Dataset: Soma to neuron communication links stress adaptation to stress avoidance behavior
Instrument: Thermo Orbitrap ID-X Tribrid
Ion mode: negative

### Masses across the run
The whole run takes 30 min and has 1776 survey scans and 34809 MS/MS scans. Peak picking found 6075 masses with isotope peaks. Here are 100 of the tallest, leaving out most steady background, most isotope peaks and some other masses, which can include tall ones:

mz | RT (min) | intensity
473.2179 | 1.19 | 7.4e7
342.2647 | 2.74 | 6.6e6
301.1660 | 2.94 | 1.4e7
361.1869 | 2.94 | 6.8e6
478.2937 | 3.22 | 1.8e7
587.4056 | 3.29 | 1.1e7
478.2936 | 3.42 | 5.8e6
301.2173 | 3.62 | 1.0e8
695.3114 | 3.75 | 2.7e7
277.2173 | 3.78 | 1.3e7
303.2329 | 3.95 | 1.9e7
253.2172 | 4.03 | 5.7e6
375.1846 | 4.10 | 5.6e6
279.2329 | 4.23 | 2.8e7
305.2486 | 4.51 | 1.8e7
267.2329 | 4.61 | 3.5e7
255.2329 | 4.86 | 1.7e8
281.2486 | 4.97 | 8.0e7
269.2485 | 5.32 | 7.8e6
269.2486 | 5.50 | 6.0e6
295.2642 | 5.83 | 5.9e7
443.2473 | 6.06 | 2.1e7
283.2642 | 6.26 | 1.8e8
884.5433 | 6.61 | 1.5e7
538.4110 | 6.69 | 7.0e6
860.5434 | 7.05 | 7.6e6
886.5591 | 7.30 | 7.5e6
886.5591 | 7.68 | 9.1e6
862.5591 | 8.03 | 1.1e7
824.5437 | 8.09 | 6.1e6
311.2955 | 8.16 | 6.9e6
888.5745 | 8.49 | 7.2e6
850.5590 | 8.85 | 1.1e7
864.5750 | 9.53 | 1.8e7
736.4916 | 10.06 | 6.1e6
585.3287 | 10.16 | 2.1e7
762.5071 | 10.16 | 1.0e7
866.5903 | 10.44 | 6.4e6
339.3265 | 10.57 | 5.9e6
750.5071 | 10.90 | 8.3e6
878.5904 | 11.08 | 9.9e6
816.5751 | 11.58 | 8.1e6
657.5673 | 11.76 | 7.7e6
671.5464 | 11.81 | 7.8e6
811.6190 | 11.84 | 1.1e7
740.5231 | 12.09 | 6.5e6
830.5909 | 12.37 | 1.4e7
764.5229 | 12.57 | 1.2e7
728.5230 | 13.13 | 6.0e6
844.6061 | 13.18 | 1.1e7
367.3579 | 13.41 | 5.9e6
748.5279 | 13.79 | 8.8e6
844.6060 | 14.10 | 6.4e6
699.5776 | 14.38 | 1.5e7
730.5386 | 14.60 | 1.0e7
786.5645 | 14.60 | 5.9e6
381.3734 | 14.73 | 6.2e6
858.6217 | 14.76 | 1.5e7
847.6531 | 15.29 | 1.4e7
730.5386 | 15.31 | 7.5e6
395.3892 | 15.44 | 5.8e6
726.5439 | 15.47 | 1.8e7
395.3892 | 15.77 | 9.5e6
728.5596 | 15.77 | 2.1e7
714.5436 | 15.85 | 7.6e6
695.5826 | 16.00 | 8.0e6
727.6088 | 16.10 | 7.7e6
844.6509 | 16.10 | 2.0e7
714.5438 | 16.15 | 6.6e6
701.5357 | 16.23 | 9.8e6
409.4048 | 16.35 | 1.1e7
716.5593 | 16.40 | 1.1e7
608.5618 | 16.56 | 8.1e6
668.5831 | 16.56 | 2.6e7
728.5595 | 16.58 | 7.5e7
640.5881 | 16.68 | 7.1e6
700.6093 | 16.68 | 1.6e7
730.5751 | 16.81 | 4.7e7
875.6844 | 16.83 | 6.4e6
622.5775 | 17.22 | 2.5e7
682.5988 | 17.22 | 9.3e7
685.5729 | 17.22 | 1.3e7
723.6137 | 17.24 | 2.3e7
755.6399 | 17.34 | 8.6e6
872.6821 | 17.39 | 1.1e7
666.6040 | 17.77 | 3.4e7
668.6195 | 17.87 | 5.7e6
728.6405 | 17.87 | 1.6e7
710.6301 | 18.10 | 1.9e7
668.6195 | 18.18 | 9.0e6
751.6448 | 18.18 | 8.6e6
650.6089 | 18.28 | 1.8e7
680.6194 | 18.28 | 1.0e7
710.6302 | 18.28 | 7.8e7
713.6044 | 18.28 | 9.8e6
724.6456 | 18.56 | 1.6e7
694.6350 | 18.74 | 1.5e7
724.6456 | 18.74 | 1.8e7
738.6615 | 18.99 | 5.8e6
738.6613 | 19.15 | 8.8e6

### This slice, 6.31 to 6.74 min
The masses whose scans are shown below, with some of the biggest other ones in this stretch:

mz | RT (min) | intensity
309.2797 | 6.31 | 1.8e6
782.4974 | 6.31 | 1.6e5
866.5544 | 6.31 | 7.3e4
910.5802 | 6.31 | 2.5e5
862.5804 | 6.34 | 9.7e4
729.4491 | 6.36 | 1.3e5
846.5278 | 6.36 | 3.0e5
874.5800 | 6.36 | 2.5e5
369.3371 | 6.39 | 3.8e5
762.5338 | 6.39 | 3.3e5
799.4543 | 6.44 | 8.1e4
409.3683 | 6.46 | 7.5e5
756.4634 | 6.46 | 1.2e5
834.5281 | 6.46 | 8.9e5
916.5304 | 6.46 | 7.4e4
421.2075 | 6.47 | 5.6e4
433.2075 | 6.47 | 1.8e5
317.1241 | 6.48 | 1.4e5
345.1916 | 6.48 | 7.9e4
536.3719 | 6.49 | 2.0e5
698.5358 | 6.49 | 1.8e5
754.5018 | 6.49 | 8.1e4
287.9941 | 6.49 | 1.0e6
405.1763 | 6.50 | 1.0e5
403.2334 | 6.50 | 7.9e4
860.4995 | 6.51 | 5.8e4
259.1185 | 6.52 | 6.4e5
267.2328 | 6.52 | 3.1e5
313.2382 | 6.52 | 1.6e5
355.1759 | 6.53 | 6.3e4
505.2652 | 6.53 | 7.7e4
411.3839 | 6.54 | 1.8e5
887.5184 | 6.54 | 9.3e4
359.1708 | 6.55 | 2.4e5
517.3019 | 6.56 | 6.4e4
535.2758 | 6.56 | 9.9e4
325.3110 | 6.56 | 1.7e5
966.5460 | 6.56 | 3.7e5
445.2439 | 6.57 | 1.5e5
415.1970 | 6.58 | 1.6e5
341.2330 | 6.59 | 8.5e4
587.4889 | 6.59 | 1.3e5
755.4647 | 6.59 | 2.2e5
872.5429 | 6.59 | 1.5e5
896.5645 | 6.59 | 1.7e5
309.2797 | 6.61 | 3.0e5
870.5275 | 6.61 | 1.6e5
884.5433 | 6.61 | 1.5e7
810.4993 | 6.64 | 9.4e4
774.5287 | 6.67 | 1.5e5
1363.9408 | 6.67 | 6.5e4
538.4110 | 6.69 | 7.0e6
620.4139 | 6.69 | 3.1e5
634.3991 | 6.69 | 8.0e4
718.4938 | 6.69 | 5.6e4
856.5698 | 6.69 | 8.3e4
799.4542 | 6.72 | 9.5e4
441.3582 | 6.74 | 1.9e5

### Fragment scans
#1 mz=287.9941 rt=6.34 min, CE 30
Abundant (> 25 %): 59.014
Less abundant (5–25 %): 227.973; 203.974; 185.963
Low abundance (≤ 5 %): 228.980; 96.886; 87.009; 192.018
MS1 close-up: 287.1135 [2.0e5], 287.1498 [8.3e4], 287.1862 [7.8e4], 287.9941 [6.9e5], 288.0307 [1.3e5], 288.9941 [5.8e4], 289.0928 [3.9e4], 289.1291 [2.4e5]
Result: Precursor loses C2H4O2 to 227.973. Formula candidates: C8H8N3O5P2- 0.67; C6H11NO8PS- 0.21. If right, neutral C8H9N3O5P2, [M-H]-. Under C8H8N3O5P2-: assigned product ions: 227.973 C6H4N3O3P2-, 203.974 C4H4N3O3P2-, 59.014 C2H3O2-.

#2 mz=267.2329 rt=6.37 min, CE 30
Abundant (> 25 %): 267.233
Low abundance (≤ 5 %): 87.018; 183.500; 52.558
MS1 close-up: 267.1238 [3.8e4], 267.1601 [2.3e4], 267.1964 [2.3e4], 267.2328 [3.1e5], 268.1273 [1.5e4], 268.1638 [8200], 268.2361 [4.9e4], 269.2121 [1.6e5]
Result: Composition C17H31O2-; not identified further. This scan alone may not settle the call.

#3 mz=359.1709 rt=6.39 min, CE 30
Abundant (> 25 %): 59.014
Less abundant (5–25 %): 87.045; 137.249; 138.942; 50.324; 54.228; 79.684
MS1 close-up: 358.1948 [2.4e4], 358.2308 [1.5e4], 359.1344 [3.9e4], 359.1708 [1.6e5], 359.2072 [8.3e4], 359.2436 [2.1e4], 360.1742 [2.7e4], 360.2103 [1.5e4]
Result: Tentative composition C17H27O8-.
Annotated peaks: m/z 87.045 C4H7O2-; m/z 59.014 C2H3O2-

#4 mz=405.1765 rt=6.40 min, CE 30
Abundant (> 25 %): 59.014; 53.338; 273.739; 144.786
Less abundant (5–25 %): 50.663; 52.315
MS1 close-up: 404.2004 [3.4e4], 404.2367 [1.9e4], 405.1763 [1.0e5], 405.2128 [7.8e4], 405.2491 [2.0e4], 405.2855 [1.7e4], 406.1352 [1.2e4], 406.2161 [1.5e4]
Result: Composition C18H29O10-; not identified further. This scan alone may not settle the call. Much of the strong signal is not assigned to this ion. The spectrum may be mixed.

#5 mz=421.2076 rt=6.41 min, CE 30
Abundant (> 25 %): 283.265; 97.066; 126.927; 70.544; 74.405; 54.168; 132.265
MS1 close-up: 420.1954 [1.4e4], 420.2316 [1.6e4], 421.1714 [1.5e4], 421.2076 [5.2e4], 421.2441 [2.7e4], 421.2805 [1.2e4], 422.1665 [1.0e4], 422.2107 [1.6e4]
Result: Tentative composition C19H33O10-. This scan alone may not settle the call. Much of the strong signal is not assigned to this ion. The spectrum may be mixed.

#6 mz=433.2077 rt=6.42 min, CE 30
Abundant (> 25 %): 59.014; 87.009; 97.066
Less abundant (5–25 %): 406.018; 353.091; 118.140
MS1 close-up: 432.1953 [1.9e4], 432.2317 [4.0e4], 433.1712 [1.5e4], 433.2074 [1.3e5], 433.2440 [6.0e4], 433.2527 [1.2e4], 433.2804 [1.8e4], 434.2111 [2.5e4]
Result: Composition C20H33O10-; not identified further.
Annotated peaks: m/z 97.066 C6H9O-; m/z 87.009 C3H3O3-; m/z 59.014 C2H3O2-

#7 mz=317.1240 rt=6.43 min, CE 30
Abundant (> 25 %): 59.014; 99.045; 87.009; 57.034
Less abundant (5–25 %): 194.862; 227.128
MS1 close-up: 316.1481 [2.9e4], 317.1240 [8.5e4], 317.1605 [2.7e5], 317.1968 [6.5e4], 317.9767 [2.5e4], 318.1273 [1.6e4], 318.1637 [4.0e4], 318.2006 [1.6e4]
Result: Composition C14H21O8-; not identified further.
Annotated peaks: m/z 99.045 C5H7O2-; m/z 87.009 C3H3O3-; m/z 59.014 C2H3O2-; m/z 57.034 C3H5O-

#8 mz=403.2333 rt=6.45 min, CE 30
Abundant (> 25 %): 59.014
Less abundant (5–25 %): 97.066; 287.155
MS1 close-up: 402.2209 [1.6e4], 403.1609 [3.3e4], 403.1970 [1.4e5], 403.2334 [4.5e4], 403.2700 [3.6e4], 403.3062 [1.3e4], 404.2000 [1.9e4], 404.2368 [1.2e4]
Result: Composition C20H35O8-; not identified further.
Annotated peaks: m/z 97.066 C6H9O-; m/z 59.014 C2H3O2-

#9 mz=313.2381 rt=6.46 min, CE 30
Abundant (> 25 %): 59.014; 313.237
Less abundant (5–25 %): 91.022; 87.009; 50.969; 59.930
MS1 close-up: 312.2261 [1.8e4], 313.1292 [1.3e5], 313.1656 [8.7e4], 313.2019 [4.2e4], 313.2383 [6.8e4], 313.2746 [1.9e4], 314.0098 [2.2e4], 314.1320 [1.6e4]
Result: Composition C18H33O4-; not identified further.
Annotated peaks: m/z 313.237 precursor; m/z 87.009 C3H3O3-; m/z 59.014 C2H3O2-

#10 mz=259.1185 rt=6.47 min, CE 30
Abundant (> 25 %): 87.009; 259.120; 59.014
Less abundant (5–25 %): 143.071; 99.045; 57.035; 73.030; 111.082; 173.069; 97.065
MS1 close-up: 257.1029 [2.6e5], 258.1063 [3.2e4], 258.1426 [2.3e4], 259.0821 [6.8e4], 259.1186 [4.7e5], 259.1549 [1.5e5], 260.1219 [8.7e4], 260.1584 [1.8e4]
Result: Composition C12H19O6-; not identified further.
Annotated peaks: m/z 259.120 precursor; m/z 143.071 C7H11O3- loss of C5H8O3; m/z 111.082 C7H11O- loss of C5H8O5; m/z 99.045 C5H7O2- loss of C7H12O4; m/z 97.065 C6H9O- loss of C6H10O5; m/z 87.009 C3H3O3- loss of C9H16O3; m/z 73.030 C3H5O2- loss of C9H14O4; m/z 59.014 C2H3O2-; m/z 57.035 C3H5O-

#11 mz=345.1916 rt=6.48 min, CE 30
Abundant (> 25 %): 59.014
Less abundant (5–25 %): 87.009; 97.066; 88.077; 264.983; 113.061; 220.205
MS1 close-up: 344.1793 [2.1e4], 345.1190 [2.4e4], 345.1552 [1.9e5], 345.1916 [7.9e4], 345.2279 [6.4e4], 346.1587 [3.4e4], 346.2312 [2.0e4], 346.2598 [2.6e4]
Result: Composition C17H29O7-; not identified further.
Annotated peaks: m/z 113.061 C6H9O2-; m/z 97.066 C6H9O-; m/z 87.009 C3H3O3-; m/z 59.014 C2H3O2-

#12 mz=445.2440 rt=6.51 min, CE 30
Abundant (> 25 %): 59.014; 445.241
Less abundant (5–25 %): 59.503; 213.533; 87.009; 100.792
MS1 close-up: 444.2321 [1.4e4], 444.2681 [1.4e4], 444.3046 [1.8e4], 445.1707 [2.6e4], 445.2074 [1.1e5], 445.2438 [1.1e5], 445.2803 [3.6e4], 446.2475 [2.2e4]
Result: Tentative composition C22H37O9-. The spectrum may be mixed.
Annotated peaks: m/z 445.241 precursor; m/z 87.009 C3H3O3-; m/z 59.014 C2H3O2-

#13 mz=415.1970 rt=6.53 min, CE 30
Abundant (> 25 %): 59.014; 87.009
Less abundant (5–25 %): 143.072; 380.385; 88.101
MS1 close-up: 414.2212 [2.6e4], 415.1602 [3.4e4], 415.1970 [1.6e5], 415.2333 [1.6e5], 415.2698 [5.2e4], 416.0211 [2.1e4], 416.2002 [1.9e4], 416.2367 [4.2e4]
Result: Tentative composition C20H31O9-. The spectrum may be mixed.
Annotated peaks: m/z 143.072 C7H11O3-; m/z 87.009 C3H3O3-; m/z 59.014 C2H3O2-

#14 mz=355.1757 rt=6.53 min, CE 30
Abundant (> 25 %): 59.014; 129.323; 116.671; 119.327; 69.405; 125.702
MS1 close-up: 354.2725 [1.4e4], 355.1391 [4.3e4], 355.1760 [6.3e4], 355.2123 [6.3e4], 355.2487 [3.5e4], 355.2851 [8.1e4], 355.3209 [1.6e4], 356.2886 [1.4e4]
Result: Tentative composition C18H27O7-. This scan alone may not settle the call. Much of the strong signal is not assigned to this ion. The spectrum may be mixed.

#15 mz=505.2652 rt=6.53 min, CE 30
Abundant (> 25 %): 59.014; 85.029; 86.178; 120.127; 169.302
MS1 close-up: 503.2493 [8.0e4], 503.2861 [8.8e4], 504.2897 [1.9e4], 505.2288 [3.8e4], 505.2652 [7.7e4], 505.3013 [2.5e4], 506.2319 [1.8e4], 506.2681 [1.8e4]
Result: Tentative composition C24H41O11-.
Annotated peaks: m/z 85.029 C4H5O2-; m/z 59.014 C2H3O2-

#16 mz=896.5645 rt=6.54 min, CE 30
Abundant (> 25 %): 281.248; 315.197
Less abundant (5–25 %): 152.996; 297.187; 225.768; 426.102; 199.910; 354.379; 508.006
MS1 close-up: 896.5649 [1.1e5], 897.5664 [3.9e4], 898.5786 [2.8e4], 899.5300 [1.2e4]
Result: Tentative composition C46H84NNaO12P-. Another ion of the same compound would help confirm this.
Annotated peaks: m/z 315.197 C20H27O3-; m/z 297.187 C20H25O2-; m/z 281.248 C18H33O2-

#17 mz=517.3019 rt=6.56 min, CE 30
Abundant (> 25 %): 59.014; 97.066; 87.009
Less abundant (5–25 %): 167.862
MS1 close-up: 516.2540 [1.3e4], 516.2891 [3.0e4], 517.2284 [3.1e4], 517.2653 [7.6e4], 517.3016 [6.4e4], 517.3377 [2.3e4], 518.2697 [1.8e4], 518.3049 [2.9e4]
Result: Tentative composition C26H45O10-. Another ion of the same compound would help confirm this. The spectrum may be mixed.
Annotated peaks: m/z 97.066 C6H9O-; m/z 87.009 C3H3O3-; m/z 59.014 C2H3O2-

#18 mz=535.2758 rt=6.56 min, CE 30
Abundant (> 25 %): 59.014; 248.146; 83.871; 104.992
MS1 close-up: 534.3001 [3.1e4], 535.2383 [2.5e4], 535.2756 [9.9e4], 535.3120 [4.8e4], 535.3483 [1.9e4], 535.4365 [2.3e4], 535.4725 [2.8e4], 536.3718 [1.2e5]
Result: Tentative composition C25H43O12-. Another ion of the same compound would help confirm this. The spectrum may be mixed.

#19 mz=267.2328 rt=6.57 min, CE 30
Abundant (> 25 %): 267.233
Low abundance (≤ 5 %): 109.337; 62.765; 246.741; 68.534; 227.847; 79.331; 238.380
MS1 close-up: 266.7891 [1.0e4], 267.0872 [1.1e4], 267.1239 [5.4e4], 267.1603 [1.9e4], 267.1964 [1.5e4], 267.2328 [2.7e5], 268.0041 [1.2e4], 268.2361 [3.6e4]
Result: Composition C17H31O2-; not identified further. This scan alone may not settle the call.

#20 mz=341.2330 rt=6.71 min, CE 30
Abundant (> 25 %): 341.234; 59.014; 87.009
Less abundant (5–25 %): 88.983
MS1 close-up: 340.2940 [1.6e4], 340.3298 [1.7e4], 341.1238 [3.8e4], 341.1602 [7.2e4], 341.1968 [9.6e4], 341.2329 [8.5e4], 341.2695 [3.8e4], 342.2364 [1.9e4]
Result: Composition C19H33O5-; not identified further.
Annotated peaks: m/z 341.234 precursor; m/z 87.009 C3H3O3-; m/z 59.014 C2H3O2-

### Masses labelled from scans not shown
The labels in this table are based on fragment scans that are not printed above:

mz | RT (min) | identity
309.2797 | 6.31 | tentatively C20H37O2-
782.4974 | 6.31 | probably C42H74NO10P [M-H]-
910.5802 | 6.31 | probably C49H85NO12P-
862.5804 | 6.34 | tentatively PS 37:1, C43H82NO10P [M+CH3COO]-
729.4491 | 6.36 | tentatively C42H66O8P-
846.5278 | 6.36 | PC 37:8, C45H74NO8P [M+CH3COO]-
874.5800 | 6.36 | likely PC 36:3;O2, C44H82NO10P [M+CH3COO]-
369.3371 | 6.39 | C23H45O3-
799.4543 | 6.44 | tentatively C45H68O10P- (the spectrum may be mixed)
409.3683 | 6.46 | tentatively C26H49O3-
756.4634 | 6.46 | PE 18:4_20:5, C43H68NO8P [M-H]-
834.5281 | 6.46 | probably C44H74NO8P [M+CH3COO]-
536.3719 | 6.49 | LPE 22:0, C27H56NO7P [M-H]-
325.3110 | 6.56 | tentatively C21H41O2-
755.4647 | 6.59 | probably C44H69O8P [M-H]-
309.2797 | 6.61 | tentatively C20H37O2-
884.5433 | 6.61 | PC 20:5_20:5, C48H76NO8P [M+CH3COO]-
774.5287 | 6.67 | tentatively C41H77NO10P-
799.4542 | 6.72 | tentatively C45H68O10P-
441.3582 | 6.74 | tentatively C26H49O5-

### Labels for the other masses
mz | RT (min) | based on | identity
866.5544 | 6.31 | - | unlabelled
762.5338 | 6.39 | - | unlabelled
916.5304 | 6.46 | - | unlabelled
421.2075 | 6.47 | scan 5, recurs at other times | tentatively C19H33O10- (the spectrum may be mixed) (perhaps background, or a peak's tail)
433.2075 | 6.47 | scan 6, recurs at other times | C20H33O10- (perhaps background, or a peak's tail)
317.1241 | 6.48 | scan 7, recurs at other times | C14H21O8- (perhaps background, or a peak's tail)
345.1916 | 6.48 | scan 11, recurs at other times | C17H29O7- (perhaps background, or a peak's tail)
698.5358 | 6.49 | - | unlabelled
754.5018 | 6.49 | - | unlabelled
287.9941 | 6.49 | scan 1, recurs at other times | unlabelled (perhaps background, or a peak's tail)
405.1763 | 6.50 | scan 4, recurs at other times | probably C18H29O10- (the spectrum may be mixed) (perhaps background, or a peak's tail)
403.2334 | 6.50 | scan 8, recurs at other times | C20H35O8- (perhaps background, or a peak's tail)
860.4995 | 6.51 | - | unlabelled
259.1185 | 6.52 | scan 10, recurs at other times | C12H19O6- (perhaps background, or a peak's tail)
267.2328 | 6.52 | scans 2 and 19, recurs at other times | probably C17H31O2- (perhaps background, or a peak's tail)
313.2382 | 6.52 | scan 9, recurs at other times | C18H33O4- (perhaps background, or a peak's tail)
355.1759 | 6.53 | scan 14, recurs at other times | tentatively C18H27O7- (the spectrum may be mixed) (perhaps background, or a peak's tail)
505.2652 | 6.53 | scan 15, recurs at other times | tentatively C24H41O11- (perhaps background, or a peak's tail)
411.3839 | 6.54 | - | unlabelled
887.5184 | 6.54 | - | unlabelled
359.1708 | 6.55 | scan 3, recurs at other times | tentatively C17H27O8- (perhaps background, or a peak's tail)
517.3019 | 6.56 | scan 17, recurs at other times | tentatively C26H45O10- (the spectrum may be mixed) (perhaps background, or a peak's tail)
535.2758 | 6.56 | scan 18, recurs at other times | tentatively C25H43O12- (the spectrum may be mixed) (perhaps background, or a peak's tail)
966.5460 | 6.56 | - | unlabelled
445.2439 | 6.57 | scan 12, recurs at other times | tentatively C22H37O9- (the spectrum may be mixed) (perhaps background, or a peak's tail)
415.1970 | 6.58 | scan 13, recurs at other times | tentatively C20H31O9- (the spectrum may be mixed) (perhaps background, or a peak's tail)
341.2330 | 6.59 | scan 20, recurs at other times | C19H33O5- (perhaps background, or a peak's tail)
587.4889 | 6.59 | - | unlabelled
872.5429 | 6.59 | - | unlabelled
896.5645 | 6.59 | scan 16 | tentatively C46H84NNaO12P-
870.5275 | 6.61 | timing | probably [M+HCOO]- of the molecule that gives 884.5433 (PC 20:5_20:5)
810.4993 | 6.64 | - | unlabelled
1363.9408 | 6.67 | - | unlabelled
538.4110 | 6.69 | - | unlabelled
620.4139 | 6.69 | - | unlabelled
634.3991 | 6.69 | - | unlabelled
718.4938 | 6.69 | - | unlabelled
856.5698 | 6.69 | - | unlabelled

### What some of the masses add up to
- At 6.61 min, 2 masses probably come from one molecule, PC 20:5_20:5 (C48H76NO8P): 884.5433 [M+CH3COO]- and 870.5275 [M+HCOO]-.